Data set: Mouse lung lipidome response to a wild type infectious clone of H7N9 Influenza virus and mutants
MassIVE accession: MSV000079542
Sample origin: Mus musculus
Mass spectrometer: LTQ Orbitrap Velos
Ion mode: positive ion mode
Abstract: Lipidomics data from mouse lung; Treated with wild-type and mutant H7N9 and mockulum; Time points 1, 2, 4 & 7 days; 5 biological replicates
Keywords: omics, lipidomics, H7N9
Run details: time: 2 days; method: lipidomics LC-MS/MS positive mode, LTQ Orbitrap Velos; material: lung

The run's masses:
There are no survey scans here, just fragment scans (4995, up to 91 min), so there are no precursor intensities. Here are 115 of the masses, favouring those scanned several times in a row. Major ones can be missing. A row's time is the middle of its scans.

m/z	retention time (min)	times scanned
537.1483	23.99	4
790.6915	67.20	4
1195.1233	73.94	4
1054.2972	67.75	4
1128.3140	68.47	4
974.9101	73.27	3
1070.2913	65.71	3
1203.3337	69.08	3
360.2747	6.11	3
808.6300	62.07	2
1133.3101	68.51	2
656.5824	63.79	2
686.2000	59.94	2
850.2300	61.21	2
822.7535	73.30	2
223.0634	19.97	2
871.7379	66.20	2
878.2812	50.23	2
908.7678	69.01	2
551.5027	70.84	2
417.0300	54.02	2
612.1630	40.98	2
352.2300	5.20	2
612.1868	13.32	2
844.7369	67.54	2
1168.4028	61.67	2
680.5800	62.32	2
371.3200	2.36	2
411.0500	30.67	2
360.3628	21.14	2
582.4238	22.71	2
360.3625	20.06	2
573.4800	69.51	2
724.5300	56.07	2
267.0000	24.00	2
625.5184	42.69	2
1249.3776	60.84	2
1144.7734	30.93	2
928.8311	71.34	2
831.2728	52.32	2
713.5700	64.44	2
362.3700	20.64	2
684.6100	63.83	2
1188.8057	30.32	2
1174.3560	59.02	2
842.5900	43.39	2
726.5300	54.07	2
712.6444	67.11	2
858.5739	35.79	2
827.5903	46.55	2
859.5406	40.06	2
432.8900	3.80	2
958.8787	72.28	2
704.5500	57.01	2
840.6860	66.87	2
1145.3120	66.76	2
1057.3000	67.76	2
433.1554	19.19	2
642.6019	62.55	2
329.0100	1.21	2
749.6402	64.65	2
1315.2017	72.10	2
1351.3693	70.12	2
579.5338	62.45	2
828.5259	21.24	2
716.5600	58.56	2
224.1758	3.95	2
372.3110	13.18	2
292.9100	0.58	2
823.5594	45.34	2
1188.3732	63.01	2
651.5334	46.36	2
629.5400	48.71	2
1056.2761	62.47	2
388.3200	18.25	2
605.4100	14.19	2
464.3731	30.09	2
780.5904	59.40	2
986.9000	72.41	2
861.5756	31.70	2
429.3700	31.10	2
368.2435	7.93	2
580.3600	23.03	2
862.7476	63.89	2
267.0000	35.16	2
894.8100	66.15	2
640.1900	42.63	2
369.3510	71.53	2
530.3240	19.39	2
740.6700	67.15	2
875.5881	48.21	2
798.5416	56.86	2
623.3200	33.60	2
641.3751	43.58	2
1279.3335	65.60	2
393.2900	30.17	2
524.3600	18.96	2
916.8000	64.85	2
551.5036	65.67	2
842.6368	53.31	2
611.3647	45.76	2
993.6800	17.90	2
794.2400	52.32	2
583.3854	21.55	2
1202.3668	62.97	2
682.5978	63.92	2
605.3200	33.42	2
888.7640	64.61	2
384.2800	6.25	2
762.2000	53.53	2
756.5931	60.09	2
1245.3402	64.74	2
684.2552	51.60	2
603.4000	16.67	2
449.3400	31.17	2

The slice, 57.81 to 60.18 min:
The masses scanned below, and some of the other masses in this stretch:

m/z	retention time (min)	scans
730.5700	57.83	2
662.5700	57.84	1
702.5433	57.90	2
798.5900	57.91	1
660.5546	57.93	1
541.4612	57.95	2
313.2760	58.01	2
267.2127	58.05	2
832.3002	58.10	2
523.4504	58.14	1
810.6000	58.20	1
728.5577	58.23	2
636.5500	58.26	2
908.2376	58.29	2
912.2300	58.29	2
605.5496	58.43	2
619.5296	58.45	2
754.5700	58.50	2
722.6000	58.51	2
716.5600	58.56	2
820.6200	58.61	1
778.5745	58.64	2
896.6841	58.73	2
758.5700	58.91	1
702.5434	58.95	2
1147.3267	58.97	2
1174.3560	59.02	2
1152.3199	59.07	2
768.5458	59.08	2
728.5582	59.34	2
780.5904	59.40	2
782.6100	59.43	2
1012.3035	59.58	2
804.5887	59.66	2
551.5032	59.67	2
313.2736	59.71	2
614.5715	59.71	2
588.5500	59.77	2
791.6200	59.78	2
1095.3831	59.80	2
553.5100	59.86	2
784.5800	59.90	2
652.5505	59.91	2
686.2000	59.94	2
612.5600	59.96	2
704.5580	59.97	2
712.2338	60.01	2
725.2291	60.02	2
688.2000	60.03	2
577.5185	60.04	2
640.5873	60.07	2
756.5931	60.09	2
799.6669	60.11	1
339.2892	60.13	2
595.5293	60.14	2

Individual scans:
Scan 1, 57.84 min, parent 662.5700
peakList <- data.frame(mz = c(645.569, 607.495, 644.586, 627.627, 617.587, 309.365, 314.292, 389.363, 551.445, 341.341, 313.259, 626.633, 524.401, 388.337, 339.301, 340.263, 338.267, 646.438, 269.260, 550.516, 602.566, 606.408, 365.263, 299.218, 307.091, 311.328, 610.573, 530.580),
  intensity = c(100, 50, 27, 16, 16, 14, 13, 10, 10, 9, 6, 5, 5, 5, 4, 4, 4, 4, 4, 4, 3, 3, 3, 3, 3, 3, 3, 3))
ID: Ion formula probably C41H76NO5+.

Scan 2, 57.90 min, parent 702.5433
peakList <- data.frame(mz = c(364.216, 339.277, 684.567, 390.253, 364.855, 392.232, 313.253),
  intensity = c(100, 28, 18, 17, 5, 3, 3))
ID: Ion formula probably C39H77NO7P+. This scan alone may not settle the call. (p = 0.80).
Fragment ions:
  m/z 364.216 C21H33O3P+•

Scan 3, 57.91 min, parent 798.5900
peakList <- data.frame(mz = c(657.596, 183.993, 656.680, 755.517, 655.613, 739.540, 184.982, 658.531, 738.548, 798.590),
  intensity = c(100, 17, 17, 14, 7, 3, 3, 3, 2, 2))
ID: Ion formula probably C45H83NO8P+. What was isolated is the M+2 isotope of that ion.

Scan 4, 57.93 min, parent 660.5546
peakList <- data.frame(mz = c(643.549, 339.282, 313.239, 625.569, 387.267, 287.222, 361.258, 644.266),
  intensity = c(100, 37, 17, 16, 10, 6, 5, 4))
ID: Ion formula probably C41H74NO5+. This scan alone may not settle the call.

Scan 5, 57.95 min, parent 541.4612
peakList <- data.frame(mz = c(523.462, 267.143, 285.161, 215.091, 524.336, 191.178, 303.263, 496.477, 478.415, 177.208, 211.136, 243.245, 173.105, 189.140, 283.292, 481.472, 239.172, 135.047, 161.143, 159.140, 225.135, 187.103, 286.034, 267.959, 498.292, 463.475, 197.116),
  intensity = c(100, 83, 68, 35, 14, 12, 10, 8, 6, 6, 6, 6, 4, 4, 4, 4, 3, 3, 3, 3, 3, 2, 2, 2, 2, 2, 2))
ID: Composition C36H61O3+; not identified further. This scan alone may not settle the call. Some main peaks are unassigned, so the spectrum may be mixed.

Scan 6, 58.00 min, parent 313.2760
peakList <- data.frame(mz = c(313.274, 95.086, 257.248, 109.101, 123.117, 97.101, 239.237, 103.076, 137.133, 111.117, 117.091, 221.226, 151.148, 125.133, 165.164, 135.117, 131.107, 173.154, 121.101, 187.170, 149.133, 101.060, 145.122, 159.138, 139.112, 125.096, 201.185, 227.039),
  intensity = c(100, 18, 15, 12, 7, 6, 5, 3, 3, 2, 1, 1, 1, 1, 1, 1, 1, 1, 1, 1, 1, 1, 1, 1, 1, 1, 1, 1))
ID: Low-mass fragments fit 111.117 C8H15+, 109.101 C8H13+, 103.076 C5H11O2+, 97.101 C7H13+, 95.086 C7H11+. No formula scored well. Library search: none.

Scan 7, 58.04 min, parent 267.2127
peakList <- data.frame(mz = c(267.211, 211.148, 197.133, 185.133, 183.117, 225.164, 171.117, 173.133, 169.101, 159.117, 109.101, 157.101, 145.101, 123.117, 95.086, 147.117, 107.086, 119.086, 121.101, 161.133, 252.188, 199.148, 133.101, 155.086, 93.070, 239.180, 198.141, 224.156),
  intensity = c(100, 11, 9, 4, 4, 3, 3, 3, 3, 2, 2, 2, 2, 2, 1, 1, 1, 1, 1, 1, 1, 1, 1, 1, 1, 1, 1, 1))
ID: Low-mass fragments fit 173.133 C13H17+, 171.117 C13H15+, 169.101 C13H13+, 161.133 C12H17+, 159.117 C12H15+, 157.101 C12H13+, 155.086 C12H11+, 147.117 C11H15+, 145.101 C11H13+, 133.101 C10H13+, 123.117 C9H15+, 121.101 C9H13+, 119.086 C9H11+, 109.101 C8H13+, 107.086 C8H11+, 95.086 C7H11+, 93.070 C7H9+. No formula scored well. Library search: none.

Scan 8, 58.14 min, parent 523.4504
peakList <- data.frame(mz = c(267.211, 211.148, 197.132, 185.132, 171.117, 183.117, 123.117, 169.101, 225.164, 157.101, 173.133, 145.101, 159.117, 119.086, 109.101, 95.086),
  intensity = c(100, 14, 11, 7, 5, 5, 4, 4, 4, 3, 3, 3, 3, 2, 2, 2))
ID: Composition C36H59O2+; not identified further. (p = 0.96).
Fragment ions:
  m/z 123.117 C9H15+
  m/z 171.117 C13H15+
  m/z 183.117 C14H15+
  m/z 185.132 C14H17+
  m/z 197.132 C15H17+
  m/z 211.148 C16H19+
  m/z 267.211 C20H27+

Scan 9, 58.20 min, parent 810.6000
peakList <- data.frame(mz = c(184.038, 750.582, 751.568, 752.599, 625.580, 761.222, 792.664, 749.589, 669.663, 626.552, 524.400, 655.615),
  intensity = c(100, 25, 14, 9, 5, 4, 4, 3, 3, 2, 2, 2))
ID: Ion formula probably C46H85NO8P+.

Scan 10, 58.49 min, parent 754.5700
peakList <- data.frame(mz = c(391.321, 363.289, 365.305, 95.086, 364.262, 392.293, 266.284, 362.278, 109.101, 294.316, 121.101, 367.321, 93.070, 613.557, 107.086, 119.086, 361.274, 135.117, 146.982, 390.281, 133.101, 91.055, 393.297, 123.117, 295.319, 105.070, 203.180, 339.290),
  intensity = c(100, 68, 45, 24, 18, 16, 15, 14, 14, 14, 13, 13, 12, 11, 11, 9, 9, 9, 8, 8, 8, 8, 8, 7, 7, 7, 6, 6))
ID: [M+H]+ of PE O-38:4, C43H80NO7P. (p = 0.95).
Fragment ions:
  m/z 91.055 C7H7+
  m/z 93.070 C7H9+
  m/z 95.086 C7H11+
  m/z 105.070 C8H9+
  m/z 107.086 C8H11+
  m/z 109.101 C8H13+
  m/z 119.086 C9H11+
  m/z 121.101 C9H13+
  m/z 123.117 C9H15+
  m/z 133.101 C10H13+
  m/z 135.117 C10H15+
  m/z 203.180 C15H23+
  m/z 266.284 C18H36N+
  m/z 294.316 C20H40N+
  m/z 339.290 C21H39O3+
  m/z 361.274 C23H37O3+
  m/z 363.289 C23H39O3+
  m/z 364.262 C18H39NO4P+
  m/z 365.305 C23H41O3+
  m/z 367.321 C23H43O3+
  m/z 390.281 C27H36NO+
  m/z 391.321 C25H43O3+
  m/z 392.293 C20H43NO4P+
  m/z 613.557 C41H73O3+ (loss of C2H8NO4P)

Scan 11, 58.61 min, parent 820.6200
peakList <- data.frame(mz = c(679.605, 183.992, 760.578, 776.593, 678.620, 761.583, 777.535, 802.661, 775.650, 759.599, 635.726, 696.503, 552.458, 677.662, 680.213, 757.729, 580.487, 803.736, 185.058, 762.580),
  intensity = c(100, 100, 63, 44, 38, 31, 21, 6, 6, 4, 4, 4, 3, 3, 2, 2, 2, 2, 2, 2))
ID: Ion formula probably C48H87NO7P+.
Fragment ions:
  m/z 183.992 C7H5O4P+•
  m/z 678.620 C46H80NO2+ (loss of C2H7O5P)
  m/z 679.605 C46H79O3+ (loss of C2H8NO4P)
  m/z 760.578 C46H81O6P+•
  m/z 776.593 C46H83NO6P+ (loss of C2H4O)

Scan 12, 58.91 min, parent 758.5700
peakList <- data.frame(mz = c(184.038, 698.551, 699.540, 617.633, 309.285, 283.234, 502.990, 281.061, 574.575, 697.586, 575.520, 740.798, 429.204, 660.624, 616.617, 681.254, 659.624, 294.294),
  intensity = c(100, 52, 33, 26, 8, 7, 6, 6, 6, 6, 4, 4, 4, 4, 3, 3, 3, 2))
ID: A weak lead: PC O-32:0;O, C40H82NO8P, [M+Na]+. This ion alone may not settle the call. (p = 0.62).
Fragment ions:
  m/z 698.551 C40H77NO6P+

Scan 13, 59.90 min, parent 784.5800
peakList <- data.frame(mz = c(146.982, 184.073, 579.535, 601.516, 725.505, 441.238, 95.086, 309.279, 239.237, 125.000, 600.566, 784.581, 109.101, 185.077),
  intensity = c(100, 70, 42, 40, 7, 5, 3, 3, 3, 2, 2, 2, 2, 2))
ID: Ion formula probably C42H84NNaO8P+. (p = 0.63).
Fragment ions:
  m/z 146.982 C2H5NaO4P+
  m/z 441.238 C21H39NaO6P+
  m/z 601.516 C37H70NaO4+ (loss of C5H14NO4P)
  m/z 784.581 C42H84NNaO8P+ (precursor)

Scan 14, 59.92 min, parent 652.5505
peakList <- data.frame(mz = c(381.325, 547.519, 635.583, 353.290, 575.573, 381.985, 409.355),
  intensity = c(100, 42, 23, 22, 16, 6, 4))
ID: Composition C39H74NO6+; not identified further. This scan alone may not settle the call.

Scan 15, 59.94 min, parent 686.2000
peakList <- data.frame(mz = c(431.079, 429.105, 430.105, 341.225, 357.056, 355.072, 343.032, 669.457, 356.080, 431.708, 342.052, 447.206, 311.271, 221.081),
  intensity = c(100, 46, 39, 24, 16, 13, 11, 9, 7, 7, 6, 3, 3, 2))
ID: Reads as siloxane background ion. This scan alone may not settle the call. (p = 0.93)

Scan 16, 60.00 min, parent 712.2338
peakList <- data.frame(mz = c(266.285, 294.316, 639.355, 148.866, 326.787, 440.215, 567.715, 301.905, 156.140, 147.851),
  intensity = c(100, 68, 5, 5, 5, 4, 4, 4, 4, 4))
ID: Tentative formulas, best first: C21H46NO25+, score 0.12. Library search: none.

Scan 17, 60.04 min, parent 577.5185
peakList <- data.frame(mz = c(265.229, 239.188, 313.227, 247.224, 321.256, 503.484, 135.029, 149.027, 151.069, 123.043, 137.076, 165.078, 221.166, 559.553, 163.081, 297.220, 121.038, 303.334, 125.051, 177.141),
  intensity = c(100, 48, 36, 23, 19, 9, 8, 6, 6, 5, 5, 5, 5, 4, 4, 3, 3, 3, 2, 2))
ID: Composition C37H69O4+; not identified further. This scan alone may not settle the call.

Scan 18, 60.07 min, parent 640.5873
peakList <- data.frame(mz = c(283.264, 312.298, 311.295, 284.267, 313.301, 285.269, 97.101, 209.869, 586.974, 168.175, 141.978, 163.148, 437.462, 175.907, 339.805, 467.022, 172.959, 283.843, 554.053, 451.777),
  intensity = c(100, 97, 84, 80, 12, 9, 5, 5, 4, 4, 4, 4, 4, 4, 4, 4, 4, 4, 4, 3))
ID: Ion formula probably C39H78NO5+.

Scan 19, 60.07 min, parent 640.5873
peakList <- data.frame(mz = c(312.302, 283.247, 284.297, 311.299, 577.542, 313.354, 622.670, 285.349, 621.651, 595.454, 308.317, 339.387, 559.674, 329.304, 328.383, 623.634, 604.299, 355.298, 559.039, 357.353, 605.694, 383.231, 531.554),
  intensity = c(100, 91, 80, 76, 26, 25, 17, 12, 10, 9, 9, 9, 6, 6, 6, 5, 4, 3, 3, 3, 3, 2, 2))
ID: Ion formula probably C39H78NO5+.

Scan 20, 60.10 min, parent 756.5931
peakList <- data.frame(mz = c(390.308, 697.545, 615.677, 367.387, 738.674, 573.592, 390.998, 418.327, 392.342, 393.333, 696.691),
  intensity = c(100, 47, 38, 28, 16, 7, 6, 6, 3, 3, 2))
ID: Composition C43H83NO7P+; not identified further. This scan alone may not settle the call.

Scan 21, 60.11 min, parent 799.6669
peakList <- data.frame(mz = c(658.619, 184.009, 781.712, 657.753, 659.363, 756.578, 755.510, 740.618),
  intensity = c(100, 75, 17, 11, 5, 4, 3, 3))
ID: Composition C46H92N2O6P+; not identified further. This scan alone may not settle the call.

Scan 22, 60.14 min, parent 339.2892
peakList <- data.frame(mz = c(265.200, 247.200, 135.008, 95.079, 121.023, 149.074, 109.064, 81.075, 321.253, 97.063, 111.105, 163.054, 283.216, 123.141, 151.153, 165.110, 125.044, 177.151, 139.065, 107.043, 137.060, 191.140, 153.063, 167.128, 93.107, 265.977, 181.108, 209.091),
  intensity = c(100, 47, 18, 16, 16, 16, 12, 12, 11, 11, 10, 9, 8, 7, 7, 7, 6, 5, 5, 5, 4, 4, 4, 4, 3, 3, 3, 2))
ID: Composition C21H39O3+; not identified further. This scan alone may not settle the call. Some main peaks are unassigned, so the spectrum may be mixed.

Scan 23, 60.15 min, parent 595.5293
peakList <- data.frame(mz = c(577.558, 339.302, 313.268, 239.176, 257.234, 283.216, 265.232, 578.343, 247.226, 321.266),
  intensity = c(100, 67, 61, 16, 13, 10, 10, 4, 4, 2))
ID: Ion formula probably C37H71O5+. Some main peaks are unassigned, so the spectrum may be mixed.

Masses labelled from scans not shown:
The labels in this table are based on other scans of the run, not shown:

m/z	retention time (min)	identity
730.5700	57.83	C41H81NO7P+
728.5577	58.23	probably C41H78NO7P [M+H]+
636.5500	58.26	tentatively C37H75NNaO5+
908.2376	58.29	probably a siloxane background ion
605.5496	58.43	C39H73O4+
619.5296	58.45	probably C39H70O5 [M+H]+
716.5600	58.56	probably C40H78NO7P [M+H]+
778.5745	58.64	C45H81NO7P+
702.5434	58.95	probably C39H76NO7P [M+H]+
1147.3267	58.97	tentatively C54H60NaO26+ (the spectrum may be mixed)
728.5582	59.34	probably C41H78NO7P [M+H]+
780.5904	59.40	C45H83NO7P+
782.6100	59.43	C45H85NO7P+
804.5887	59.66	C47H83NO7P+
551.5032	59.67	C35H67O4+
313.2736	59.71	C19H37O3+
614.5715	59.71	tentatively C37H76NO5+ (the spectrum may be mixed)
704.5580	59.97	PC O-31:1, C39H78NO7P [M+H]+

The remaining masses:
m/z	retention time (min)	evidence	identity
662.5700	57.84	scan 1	tentatively C41H76NO5+
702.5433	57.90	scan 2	tentatively C39H77NO7P+
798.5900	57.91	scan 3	perhaps an isotope peak of C45H83NO8P+
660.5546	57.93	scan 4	tentatively C41H74NO5+
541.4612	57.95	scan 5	probably C36H61O3+ (the spectrum may be mixed)
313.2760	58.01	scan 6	no label
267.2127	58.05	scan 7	no label
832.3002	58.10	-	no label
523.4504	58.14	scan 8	C36H59O2+
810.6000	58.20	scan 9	tentatively C46H85NO8P+
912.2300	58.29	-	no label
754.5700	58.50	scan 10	PE O-38:4, C43H80NO7P [M+H]+
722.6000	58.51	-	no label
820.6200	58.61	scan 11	tentatively C48H87NO7P+
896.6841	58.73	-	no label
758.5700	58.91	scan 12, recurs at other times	tentatively PC O-32:0;O, C40H82NO8P [M+Na]+ (perhaps background, or a peak's tail)
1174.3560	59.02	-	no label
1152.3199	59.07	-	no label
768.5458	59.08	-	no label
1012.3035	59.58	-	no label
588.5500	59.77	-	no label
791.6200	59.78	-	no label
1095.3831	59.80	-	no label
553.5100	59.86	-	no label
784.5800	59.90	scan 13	tentatively C42H84NNaO8P+
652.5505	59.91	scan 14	probably C39H74NO6+
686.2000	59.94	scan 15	probably a siloxane background ion
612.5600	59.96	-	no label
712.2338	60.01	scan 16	no label
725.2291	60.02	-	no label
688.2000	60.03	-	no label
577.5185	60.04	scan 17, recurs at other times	probably C37H69O4+ (perhaps background, or a peak's tail)
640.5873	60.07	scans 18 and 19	tentatively C39H78NO5+
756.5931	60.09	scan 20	probably C43H83NO7P+
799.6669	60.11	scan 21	probably C46H92N2O6P+
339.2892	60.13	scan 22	probably C21H39O3+ (the spectrum may be mixed)
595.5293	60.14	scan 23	tentatively C37H71O5+ (the spectrum may be mixed)